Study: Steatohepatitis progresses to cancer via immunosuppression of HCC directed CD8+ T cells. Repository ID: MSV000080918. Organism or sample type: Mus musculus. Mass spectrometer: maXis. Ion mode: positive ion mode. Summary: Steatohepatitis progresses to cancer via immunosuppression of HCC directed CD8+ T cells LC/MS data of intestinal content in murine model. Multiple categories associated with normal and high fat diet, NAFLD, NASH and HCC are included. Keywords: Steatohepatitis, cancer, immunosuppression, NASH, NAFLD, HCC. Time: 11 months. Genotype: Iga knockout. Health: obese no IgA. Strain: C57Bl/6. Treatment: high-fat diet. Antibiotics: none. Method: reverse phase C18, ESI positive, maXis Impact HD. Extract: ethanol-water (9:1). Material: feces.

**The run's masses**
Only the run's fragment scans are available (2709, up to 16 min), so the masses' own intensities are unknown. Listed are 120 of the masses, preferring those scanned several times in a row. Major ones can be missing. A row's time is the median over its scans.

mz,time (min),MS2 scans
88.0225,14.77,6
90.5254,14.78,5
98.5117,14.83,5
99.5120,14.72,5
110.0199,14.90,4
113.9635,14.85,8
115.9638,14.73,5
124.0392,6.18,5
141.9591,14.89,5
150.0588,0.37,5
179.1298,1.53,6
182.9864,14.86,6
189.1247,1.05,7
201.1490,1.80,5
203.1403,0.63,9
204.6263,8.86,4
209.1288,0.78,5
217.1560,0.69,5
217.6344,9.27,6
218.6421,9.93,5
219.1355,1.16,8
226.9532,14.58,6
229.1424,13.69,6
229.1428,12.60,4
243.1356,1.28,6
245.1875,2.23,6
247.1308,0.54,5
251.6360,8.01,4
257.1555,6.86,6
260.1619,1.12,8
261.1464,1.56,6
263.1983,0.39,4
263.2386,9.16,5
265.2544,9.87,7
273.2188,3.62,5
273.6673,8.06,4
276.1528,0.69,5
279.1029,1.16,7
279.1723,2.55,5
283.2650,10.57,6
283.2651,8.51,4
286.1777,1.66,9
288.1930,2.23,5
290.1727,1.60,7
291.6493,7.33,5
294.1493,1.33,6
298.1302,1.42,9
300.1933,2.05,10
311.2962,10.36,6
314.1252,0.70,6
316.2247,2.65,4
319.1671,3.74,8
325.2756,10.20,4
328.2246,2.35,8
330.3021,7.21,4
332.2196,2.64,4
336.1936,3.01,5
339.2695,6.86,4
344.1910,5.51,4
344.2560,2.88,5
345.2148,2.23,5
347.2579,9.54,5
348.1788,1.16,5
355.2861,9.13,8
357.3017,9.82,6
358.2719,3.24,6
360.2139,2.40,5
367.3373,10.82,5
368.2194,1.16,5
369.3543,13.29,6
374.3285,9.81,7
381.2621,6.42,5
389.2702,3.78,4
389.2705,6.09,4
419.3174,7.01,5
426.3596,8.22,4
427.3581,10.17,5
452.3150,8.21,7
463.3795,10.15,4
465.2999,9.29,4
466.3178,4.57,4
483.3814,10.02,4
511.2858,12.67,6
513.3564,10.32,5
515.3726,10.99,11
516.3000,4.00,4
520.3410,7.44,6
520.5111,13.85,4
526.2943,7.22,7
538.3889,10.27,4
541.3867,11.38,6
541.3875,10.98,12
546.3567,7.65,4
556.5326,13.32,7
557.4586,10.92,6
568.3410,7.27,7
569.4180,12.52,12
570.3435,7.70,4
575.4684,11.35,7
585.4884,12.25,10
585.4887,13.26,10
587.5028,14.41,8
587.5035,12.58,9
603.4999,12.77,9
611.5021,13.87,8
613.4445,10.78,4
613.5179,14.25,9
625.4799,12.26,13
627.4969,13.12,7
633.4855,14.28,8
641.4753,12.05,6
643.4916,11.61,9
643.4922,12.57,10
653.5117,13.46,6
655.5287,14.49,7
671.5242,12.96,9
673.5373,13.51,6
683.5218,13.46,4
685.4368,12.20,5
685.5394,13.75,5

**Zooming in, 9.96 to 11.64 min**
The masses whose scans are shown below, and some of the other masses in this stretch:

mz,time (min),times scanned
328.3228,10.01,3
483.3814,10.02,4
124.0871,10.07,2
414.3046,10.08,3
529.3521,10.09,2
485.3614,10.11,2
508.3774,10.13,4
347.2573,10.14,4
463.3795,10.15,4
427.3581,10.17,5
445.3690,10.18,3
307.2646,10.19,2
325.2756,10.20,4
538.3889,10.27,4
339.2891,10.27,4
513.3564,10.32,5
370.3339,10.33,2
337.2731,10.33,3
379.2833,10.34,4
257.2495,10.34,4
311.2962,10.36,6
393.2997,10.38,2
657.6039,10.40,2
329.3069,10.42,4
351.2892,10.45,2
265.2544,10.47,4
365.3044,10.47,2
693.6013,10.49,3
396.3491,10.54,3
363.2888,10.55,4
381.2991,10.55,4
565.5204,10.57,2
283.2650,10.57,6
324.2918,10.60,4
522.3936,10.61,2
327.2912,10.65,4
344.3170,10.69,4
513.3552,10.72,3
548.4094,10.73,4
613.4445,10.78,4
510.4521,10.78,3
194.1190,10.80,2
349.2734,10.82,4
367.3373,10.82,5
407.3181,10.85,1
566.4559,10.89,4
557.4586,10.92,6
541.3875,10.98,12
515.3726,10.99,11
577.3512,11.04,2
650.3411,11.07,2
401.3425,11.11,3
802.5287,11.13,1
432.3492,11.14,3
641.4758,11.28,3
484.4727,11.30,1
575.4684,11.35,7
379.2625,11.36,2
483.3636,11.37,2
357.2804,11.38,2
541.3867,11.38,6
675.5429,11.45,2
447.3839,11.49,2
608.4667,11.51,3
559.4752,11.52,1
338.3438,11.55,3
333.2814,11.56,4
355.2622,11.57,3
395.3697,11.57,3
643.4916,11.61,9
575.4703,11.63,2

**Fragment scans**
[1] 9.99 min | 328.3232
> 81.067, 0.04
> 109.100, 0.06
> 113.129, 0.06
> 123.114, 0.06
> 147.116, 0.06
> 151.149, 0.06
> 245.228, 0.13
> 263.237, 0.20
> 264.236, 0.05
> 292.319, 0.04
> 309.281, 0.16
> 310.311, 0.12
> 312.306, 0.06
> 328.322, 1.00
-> Ion formula probably C20H42NO2+.

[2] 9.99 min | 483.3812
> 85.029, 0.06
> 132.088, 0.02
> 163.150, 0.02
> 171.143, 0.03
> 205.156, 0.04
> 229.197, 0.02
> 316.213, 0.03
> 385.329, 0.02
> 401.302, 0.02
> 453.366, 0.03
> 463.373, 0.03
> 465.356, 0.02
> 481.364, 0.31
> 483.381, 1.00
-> Composition C30H52NaO3+; not identified further. A better scan would help confirm this.

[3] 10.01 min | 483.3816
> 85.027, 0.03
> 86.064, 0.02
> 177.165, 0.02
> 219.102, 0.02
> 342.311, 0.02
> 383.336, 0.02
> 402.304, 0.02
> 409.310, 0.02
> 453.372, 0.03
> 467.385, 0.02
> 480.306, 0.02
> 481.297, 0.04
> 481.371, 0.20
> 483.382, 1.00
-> Composition C30H52NaO3+; not identified further. A better scan would help confirm this.

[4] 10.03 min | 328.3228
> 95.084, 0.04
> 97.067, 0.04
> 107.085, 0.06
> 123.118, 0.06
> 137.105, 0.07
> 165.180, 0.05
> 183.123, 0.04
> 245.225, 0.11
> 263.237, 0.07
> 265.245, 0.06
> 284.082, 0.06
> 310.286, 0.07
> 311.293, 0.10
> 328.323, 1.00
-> Ion formula probably C20H42NO2+.

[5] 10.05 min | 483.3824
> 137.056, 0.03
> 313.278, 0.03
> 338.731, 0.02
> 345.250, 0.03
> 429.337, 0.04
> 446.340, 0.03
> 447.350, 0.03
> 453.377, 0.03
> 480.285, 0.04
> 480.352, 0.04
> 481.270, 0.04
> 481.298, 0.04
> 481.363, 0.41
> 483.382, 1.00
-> Composition C30H52NaO3+; not identified further. A better scan would help confirm this.

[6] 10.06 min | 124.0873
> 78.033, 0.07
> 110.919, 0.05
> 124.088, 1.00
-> Ion formula probably C6H10N3+. A better scan would help confirm this.

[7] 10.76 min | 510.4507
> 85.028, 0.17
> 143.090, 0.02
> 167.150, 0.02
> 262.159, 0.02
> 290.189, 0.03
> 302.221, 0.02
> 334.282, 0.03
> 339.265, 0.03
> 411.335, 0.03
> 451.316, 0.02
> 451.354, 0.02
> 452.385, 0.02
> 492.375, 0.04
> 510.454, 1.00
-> Ion formula probably C31H60NO4+. A better scan would help confirm this.

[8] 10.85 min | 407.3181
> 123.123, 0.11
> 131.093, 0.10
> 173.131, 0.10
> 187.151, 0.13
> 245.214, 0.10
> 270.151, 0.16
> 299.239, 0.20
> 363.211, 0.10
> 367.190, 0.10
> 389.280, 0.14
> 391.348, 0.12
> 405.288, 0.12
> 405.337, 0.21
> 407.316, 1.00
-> Ion formula probably C25H43O4+. Much of the strong signal is not assigned to this ion.

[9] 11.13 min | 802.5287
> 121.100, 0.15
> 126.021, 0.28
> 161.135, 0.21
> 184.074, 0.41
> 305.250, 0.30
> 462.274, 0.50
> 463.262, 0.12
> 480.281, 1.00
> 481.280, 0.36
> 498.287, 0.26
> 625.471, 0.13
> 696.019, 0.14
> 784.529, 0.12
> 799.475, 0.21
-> No confident match or formula.

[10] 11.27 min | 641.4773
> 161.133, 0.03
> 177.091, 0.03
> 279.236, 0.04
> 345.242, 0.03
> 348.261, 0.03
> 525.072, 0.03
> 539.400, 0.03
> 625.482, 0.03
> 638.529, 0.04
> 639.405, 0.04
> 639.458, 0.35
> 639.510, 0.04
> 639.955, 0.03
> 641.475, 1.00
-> Ion formula probably C40H65O6+. A better scan would help confirm this.

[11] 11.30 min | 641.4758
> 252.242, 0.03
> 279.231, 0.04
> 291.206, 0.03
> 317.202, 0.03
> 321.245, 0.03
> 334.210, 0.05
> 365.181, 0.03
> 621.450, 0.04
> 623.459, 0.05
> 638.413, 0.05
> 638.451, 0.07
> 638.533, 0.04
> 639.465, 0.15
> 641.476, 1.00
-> Ion formula probably C40H65O6+. A better scan would help confirm this.

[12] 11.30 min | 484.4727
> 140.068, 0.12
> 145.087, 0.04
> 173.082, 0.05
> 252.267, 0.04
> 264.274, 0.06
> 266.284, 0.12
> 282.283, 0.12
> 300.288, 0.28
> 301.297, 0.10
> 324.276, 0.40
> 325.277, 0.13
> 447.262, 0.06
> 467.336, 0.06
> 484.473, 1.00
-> Ion formula probably C30H62NO3+. A better scan would help confirm this.

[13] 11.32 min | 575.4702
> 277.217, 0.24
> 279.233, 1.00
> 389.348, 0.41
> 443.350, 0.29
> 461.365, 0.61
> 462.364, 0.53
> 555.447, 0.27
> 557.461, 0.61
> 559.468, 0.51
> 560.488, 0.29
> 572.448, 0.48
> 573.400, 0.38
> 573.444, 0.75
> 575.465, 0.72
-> Ion formula probably C36H63O5+.

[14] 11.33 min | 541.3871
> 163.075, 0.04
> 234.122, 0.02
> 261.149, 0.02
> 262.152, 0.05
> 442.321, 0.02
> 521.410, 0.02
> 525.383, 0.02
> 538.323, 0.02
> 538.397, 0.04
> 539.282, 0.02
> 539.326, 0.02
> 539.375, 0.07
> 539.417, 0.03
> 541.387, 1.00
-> Ion formula probably C34H53O5+. A better scan would help confirm this.

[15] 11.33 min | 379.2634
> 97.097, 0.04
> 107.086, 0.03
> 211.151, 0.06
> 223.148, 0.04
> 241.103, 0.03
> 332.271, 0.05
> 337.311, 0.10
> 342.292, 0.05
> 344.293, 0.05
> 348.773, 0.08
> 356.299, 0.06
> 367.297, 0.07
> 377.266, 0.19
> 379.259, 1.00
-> Ion formula probably C24H36NaO2+. This ion alone may not settle the call.

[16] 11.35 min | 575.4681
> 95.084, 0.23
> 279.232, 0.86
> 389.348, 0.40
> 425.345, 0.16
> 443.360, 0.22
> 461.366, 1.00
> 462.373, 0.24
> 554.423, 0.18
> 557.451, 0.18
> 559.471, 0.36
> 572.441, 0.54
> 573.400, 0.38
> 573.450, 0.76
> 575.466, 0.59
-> Ion formula probably C36H63O5+. A better scan would help confirm this.

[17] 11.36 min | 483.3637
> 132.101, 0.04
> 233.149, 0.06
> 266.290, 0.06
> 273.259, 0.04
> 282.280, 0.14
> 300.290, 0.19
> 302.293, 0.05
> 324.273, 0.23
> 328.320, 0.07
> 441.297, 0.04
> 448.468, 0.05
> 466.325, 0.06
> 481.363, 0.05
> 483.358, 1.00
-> Candidate ion formulas, none certain: C27H51N2O3S+ 0.29.

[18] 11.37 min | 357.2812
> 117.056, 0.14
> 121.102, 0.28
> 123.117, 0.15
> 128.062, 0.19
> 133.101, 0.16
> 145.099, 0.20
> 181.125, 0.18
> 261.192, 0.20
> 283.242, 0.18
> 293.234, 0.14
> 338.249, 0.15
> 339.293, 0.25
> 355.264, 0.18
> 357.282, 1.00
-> Ion formula probably C24H37O2+.

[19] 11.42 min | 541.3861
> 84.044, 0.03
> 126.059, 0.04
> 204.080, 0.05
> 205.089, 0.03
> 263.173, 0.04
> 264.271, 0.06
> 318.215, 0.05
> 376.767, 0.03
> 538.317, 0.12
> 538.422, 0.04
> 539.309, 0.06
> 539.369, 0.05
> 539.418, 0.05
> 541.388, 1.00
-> Low-mass fragments fit 84.044 C4H6NO+.

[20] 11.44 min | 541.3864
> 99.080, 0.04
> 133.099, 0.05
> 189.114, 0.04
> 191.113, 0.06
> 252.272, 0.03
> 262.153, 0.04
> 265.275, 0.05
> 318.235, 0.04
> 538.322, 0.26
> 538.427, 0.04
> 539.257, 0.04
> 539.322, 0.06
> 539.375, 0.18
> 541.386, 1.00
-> Ion formula probably C34H53O5+. A better scan would help confirm this.

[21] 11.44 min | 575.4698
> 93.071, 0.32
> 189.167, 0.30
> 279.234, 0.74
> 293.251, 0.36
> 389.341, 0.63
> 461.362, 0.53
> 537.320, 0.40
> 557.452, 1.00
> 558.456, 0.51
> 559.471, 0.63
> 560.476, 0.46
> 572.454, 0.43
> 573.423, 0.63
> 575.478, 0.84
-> Low-mass fragments fit 93.071 C7H9+.

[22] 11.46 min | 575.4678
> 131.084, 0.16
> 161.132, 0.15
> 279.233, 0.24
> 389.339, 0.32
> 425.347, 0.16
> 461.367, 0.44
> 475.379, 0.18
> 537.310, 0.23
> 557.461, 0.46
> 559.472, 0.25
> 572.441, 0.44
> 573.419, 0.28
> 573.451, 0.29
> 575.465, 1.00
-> Ion formula probably C36H63O5+.

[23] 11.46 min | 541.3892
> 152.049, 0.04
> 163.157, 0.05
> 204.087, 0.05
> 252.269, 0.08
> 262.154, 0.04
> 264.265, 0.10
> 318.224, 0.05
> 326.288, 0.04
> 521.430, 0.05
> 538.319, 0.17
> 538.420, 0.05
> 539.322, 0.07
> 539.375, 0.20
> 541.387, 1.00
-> Ion formula probably C34H53O5+. A better scan would help confirm this.

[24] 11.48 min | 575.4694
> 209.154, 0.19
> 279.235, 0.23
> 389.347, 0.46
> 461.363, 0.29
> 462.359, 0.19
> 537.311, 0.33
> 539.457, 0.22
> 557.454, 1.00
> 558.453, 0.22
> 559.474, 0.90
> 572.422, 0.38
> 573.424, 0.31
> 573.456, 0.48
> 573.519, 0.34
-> Mass differences fit H2O to 557.454.

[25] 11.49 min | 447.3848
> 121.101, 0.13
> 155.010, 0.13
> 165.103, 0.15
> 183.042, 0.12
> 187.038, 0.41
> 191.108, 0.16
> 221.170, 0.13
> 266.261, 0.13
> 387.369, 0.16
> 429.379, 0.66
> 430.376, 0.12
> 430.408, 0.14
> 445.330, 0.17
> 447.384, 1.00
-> Ion formula probably C29H51O3+.

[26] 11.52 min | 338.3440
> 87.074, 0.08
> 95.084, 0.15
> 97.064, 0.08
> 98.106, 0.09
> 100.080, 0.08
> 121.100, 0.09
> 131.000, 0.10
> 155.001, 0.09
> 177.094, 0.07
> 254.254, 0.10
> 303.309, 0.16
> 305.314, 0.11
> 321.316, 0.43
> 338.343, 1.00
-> Ion formula probably C22H44NO+. Possibly formed in the source.

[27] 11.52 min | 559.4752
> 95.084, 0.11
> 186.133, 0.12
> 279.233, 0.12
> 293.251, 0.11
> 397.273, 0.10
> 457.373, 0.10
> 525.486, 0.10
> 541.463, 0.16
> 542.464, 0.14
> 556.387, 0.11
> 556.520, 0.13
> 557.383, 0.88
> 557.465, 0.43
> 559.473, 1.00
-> Ion formula probably C36H63O4+.

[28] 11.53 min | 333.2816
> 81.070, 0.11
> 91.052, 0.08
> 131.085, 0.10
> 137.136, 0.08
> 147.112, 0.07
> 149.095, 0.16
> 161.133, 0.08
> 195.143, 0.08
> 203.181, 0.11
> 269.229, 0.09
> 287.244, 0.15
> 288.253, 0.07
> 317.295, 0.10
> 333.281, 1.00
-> Ion formula probably C22H37O2+.

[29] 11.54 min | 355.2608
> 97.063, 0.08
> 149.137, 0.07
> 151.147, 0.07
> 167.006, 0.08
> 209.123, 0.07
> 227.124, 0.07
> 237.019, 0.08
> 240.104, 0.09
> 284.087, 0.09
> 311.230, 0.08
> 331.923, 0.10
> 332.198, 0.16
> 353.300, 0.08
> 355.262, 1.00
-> Composition C22H36NaO2+; not identified further. This ion alone may not settle the call.

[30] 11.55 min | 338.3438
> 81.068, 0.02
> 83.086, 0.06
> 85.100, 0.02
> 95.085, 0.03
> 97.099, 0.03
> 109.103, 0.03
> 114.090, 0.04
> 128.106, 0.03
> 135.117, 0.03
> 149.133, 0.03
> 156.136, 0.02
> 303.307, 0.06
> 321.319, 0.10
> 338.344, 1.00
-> Composition C22H44NO+; not identified further. A better scan would help confirm this.

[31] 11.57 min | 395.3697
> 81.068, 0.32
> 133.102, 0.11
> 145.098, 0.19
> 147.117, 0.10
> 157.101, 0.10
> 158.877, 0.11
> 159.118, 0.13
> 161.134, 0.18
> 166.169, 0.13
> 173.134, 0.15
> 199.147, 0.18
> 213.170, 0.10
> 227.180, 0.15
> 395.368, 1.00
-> Ion formula probably C29H47+. A better scan would help confirm this.

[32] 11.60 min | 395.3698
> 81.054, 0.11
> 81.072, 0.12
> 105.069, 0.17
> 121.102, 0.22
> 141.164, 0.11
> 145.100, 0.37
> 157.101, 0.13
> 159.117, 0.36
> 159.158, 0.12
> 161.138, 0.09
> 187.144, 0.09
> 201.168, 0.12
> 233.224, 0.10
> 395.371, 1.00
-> Candidate ion formulas, none certain: C29H47+ 0.69. Under C29H47+: fragment formulas: 159.117 C12H15+, 157.101 C12H13+, 145.100 C11H13+, 141.164 C10H21+, 121.102 C9H13+, 105.069 C8H9+.

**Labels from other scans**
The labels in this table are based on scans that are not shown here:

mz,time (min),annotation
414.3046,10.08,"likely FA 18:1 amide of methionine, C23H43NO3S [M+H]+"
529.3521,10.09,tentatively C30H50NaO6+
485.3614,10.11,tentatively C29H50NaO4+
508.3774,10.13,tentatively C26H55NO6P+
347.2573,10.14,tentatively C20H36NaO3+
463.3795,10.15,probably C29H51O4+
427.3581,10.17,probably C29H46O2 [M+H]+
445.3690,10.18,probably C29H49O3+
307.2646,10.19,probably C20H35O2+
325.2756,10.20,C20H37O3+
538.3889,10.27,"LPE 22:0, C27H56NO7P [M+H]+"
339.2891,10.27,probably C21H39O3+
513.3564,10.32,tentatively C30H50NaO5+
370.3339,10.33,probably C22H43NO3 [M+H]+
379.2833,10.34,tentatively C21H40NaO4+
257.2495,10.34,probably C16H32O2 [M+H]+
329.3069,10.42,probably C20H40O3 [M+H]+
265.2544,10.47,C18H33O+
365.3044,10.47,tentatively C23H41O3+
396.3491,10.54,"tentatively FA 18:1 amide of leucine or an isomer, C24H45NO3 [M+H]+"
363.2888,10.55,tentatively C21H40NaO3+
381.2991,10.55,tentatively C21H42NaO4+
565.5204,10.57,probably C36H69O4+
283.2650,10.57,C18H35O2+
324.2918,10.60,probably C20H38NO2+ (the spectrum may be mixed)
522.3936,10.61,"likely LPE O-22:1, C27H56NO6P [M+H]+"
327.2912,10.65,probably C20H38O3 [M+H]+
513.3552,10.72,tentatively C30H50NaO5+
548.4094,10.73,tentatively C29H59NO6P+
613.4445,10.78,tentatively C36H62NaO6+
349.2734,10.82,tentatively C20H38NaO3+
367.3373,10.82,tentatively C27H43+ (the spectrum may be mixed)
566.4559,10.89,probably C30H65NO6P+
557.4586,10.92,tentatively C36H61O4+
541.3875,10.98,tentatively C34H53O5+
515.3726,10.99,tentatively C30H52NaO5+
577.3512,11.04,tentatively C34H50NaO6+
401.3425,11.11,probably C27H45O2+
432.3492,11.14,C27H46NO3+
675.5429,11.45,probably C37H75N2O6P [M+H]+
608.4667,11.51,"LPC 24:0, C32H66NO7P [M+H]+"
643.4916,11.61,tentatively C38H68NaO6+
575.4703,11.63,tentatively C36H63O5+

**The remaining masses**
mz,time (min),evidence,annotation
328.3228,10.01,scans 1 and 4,tentatively C20H42NO2+
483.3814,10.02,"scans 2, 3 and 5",probably C30H52NaO3+
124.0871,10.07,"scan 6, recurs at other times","tentatively C6H10N3+ (perhaps background, or a peak's tail)"
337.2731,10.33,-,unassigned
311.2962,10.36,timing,probably [M+H-H2O]+ of the molecule that gives 329.3069 (C20H40O3)
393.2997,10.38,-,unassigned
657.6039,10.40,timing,probably [2M+H]+ of the molecule that gives 329.3069 (C20H40O3)
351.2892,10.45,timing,probably [M+Na]+ of the molecule that gives 329.3069 (C20H40O3)
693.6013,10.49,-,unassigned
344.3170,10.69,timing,probably [M+NH4]+ of the molecule that gives 327.2912 (C20H38O3)
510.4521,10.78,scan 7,tentatively C31H60NO4+
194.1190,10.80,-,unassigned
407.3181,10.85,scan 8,tentatively C25H43O4+ (the spectrum may be mixed)
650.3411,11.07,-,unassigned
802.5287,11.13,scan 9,unassigned
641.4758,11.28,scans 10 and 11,tentatively C40H65O6+
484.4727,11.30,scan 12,tentatively C30H62NO3+
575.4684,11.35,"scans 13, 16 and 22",tentatively C36H63O5+
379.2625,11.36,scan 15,tentatively C24H36NaO2+
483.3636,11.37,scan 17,unassigned
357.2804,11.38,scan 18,tentatively C24H37O2+
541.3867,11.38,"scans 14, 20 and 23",tentatively C34H53O5+
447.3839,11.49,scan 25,tentatively C29H51O3+
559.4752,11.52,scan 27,tentatively C36H63O4+
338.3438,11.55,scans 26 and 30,tentatively C22H44NO+
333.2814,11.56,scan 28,tentatively C22H37O2+
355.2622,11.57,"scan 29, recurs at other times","probably C22H36NaO2+ (perhaps background, or a peak's tail)"
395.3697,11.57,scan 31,tentatively C29H47+

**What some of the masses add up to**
- At 10.42 min, 4 masses probably come from one molecule, C20H40O3: 329.3069 [M+H]+, 351.2892 [M+Na]+, 311.2962 [M+H-H2O]+ and 657.6039 [2M+H]+.
- At 10.65 min, 2 masses probably come from one molecule, C20H38O3: 327.2912 [M+H]+ and 344.3170 [M+NH4]+.